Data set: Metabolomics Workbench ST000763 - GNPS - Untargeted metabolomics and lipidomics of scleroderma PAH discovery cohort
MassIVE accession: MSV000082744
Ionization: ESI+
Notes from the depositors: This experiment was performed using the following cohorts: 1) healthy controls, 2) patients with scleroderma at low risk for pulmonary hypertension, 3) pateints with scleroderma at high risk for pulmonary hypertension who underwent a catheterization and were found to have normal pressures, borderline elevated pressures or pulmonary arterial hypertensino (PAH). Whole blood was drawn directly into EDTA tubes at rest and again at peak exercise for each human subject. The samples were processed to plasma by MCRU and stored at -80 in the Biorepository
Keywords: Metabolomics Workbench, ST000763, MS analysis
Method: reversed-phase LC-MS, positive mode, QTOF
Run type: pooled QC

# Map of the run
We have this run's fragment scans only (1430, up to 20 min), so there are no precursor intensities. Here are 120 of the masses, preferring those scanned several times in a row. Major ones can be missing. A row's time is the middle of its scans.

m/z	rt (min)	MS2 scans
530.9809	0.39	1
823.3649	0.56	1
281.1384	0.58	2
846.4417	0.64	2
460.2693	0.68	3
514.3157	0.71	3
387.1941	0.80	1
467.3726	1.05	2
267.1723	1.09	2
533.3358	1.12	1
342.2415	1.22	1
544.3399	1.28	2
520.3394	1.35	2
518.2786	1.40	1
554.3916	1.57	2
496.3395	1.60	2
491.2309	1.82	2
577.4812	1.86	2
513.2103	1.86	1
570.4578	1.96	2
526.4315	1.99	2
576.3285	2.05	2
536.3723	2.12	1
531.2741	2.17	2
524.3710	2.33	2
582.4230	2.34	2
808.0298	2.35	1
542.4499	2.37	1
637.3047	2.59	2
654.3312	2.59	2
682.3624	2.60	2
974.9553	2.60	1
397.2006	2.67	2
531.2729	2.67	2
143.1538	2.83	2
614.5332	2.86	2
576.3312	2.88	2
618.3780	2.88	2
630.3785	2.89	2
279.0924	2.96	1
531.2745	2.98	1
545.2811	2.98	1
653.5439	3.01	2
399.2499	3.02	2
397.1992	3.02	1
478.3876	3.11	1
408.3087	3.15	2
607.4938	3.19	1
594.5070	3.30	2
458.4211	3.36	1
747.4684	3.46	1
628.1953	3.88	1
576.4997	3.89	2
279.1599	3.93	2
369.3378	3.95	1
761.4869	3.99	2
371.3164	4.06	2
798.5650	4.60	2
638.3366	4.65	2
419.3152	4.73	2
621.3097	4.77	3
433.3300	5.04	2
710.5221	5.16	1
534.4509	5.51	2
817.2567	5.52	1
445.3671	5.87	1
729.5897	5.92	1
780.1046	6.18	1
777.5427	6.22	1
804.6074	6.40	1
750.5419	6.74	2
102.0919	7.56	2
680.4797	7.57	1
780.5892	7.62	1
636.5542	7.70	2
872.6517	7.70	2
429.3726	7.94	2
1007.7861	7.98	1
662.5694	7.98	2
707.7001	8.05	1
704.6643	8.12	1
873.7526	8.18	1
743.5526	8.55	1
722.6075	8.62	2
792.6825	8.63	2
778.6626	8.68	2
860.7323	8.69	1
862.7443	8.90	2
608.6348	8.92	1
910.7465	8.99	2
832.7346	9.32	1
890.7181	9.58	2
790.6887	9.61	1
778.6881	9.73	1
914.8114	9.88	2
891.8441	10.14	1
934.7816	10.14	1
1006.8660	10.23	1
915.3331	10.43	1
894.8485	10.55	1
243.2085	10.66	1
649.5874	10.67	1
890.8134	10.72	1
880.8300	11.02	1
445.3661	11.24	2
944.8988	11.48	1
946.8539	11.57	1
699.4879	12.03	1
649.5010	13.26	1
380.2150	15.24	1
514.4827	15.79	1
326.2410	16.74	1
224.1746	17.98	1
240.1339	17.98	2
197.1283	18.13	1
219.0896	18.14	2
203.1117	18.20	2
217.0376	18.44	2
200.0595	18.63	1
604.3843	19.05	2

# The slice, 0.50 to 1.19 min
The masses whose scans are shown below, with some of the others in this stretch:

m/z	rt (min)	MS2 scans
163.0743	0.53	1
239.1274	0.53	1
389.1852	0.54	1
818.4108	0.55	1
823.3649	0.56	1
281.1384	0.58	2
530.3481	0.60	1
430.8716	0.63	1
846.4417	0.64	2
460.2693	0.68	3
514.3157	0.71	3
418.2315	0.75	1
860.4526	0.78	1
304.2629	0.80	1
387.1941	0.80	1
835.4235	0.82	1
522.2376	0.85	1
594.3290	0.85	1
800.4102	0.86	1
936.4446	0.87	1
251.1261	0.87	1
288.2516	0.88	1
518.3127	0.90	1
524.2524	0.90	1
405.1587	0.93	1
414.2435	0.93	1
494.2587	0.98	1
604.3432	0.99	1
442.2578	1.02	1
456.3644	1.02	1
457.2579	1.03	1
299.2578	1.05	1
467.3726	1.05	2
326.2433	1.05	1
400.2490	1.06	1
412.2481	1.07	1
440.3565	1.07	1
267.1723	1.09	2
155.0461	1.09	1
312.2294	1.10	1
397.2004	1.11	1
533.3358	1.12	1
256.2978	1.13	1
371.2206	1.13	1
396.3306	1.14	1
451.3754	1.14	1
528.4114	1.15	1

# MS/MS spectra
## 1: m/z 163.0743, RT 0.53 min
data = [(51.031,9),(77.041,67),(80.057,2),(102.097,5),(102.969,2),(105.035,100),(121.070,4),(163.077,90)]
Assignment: Ion formula probably C10H11O2+. May be an in-source fragment. Confidence 0.90.
Peak formulas, by exact mass: 105.035 = C7H5O+ | 163.077 = precursor

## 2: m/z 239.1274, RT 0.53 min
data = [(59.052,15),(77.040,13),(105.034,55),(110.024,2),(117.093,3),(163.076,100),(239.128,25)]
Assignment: Likely formula C13H18O4 ([M+H]+, ion C13H19O4+). Confidence 0.96. Class: Benzene and substituted derivatives.
Peak formulas, by exact mass: 77.040 = C6H5+ | 105.034 = C7H5O+ | 163.076 = C10H11O2+ | 239.128 = precursor

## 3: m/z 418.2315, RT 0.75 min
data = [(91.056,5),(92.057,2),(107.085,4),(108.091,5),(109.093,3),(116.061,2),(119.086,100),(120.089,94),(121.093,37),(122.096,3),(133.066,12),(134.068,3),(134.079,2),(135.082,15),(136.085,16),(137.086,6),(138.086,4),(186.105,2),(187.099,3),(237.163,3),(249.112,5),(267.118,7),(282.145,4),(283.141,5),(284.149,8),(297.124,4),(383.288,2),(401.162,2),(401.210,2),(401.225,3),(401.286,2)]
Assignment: By mass alone: 135.082 C9H11O+, 119.086 C9H11+.

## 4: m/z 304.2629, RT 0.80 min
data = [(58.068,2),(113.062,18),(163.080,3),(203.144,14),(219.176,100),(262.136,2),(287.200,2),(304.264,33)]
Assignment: Ion formula probably C20H34NO+. The call may need more than this one scan. Confidence 0.73.
Peak formulas, by exact mass: 203.144 = C14H19O+ | 219.176 = C15H23O+ | 304.264 = precursor

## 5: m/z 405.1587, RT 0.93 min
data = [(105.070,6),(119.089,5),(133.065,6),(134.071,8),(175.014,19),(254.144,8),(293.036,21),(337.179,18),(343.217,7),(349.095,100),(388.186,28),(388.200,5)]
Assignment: By mass alone: 134.071 C7H8N3+, 105.070 C8H9+.

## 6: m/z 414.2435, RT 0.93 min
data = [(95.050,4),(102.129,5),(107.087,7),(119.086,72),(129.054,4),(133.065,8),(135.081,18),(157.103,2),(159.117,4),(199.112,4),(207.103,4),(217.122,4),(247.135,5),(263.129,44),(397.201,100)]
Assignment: By mass alone: 119.086 C9H11+, 107.087 C8H11+.

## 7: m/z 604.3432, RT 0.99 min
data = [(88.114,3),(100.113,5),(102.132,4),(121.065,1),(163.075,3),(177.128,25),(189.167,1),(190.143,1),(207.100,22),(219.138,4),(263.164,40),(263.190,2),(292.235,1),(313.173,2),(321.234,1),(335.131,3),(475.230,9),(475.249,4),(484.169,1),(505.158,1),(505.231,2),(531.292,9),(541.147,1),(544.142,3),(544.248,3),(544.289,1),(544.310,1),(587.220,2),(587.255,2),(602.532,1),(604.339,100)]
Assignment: By mass alone: 100.113 C6H14N+. Formula candidates: C31H51NNaO9+ 0.09.

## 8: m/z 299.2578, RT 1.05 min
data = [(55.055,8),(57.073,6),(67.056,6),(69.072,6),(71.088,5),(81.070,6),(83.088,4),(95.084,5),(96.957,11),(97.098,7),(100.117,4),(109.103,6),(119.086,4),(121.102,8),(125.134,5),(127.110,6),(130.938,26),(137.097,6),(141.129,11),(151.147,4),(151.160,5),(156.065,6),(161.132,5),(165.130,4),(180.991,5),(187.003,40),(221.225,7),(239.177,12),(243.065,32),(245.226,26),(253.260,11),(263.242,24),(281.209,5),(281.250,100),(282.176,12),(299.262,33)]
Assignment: Composition C18H35O3+; not identified further. A better scan would help confirm this.

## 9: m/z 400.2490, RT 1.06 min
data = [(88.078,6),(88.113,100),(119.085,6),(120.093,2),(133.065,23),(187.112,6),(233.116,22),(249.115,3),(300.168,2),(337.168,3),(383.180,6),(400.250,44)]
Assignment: By mass alone: 88.113 C5H14N+. Formula candidates: C24H34NO4+ 0.36.

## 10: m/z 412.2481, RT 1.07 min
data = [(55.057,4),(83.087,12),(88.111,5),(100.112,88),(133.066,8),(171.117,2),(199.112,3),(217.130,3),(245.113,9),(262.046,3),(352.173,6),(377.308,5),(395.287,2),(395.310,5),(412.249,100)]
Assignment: By mass alone: 100.112 C6H14N+, 83.087 C6H11+.

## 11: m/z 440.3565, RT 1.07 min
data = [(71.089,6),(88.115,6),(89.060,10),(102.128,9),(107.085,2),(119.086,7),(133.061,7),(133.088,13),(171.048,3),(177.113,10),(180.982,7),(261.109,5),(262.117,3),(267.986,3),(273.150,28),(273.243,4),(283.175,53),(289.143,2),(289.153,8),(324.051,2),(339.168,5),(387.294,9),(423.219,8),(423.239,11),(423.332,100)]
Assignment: Neutral losses: NH3 to 423.332. By mass alone: 119.086 C9H11+, 102.128 C6H16N+, 89.060 C4H9O2+.

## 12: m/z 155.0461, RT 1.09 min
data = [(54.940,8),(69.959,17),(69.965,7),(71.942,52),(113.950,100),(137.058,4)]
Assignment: Reads as inorganic or metal-containing ion. Confidence 0.80.

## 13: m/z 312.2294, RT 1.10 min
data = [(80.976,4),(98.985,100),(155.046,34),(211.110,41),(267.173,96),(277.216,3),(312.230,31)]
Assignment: Likely formula C14H31O4P ([M+NH4]+, ion C14H35NO4P+). Confidence 0.71. Class: Organic phosphoric acids and derivatives.
Peak formulas, by exact mass: 98.985 = H4O4P+ | 211.110 = C8H20O4P+ | 267.173 = C12H28O4P+ | 312.230 = precursor
Chance of each structure for C14H31O4P [M+NH4]+: 11% dibutyl hexyl phosphate, CCCCCCOP(=O)(OCCCC)OCCCC | 4% butyl ethyl octyl phosphate, CCCCCCCCOP(=O)(OCC)OCCCC | 85% other

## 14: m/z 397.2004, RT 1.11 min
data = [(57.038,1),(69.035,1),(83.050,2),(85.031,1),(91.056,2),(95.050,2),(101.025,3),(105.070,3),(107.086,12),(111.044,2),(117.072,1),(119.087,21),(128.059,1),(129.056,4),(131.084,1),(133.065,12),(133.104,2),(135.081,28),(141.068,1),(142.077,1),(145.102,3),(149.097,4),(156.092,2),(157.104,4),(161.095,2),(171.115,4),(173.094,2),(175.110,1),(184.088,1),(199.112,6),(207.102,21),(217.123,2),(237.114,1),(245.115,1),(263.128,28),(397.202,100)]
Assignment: Ion formula probably C24H29O5+. Confidence 0.58.
Peak formulas, by exact mass: 83.050 = C5H7O+ | 95.050 = C6H7O+ | 101.025 = C4H5O3+ | 105.070 = C8H9+ | 107.086 = C8H11+ | 111.044 = C6H7O2+ | 119.087 = C9H11+ | 129.056 = C6H9O3+ | 133.065 = C9H9O+ | 135.081 = C9H11O+ | 145.102 = C11H13+ | 149.097 = C10H13O+ | 199.112 = C14H15O+ | 207.102 = C12H15O3+ | 217.123 = C14H17O2+ | 263.128 = C15H19O4+ | 397.202 = precursor
Chance of each structure for C24H30O6 [M+H-H2O]+: 10% Dimethyldibenzylidene sorbitol, Cc1ccc(C2OC3COC(c4ccc(C)c(C)c4)OC3C(C(O)CO)O2)cc1C | 3% Cc1cc(C)cc(C2OC3COC(c4cc(C)cc(C)c4)OC3C(C(O)CO)O2)c1 | 87% other

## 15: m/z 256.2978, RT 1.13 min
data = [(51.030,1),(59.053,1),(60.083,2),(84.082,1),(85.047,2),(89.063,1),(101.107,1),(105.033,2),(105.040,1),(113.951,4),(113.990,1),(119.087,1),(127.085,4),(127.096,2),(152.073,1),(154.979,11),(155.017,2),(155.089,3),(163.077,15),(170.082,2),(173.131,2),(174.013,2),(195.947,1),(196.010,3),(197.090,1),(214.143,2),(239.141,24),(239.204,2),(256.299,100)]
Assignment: Ion formula probably C17H38N+. A better scan would help confirm this.

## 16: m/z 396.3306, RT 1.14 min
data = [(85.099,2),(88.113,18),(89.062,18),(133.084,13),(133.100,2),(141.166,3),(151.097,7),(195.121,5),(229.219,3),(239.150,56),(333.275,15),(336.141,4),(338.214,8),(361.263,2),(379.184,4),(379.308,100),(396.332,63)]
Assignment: Likely formula C20H42O6 ([M+NH4]+, ion C20H46NO6+). Confidence 0.90. Class: Organooxygen compounds. A better scan would help confirm this.
Peak formulas, by exact mass: 151.097 = C6H15O4+ | 239.150 = C10H23O6+ | 379.308 = C20H43O6+ | 396.332 = precursor
Chance of each structure for C20H42O6 [M+NH4]+: 48% 2-[2-[2-[2-(2-decoxyethoxy)ethoxy]ethoxy]ethoxy]ethanol, CCCCCCCCCCOCCOCCOCCOCCOCCO | 7% CC(C)CCCCCCCOCCOCCOCCOCCOCCO | 4% CCCCCCC(C)CCOCCOCCOCCOCCOCCO | 3% CC(C)CCCC(C)CCOCCOCCOCCOCCOCCO | 3% CCCCCCCC(C)COCCOCCOCCOCCOCCO | 35% other

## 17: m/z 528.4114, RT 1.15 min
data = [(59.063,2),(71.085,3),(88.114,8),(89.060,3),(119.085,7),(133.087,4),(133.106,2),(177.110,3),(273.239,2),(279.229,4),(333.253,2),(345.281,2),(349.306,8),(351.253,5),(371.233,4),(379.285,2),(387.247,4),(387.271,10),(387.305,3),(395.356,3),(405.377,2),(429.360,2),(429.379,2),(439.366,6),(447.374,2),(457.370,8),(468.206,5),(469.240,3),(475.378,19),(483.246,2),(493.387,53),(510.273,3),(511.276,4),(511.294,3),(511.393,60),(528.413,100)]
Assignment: Ion formula probably C26H58NO9+. A better scan would help confirm this.

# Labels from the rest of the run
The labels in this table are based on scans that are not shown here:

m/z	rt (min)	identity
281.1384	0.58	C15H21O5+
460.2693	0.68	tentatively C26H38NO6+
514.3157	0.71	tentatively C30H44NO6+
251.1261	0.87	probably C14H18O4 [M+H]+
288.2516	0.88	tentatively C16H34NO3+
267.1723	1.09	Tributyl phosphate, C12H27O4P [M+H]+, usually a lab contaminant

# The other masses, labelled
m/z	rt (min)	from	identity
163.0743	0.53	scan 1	tentatively C10H11O2+
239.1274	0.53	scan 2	probably C13H18O4 [M+H]+
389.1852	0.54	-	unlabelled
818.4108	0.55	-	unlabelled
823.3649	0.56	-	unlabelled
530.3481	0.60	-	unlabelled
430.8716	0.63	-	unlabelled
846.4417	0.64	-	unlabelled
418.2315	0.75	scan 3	unlabelled
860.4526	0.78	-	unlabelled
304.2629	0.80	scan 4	tentatively C20H34NO+
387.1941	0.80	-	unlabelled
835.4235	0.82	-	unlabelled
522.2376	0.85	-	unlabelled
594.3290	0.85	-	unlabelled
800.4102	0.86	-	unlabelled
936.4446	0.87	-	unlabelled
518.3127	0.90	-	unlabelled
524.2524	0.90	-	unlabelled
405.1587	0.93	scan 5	unlabelled
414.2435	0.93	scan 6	unlabelled
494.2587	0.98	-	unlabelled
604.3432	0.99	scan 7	unlabelled
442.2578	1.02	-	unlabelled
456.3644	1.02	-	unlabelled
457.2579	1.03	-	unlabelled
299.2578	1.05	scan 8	probably C18H35O3+
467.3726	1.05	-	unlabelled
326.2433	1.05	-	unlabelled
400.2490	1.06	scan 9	unlabelled
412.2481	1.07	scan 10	unlabelled
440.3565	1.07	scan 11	unlabelled
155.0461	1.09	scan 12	probably an inorganic or metal-containing ion
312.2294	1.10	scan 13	probably C14H31O4P [M+NH4]+
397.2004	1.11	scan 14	tentatively C24H29O5+
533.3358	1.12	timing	probably [2M+H]+ of the molecule that gives 267.1723 (Tributyl phosphate), usually a lab contaminant
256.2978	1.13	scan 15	tentatively C17H38N+
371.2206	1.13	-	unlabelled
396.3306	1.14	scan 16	probably C20H42O6 [M+NH4]+
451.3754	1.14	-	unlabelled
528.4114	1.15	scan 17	tentatively C26H58NO9+

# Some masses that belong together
- At 1.09 min, 2 masses probably come from one molecule, Tributyl phosphate (C12H27O4P), usually a lab contaminant: 267.1723 [M+H]+ and 533.3358 [2M+H]+.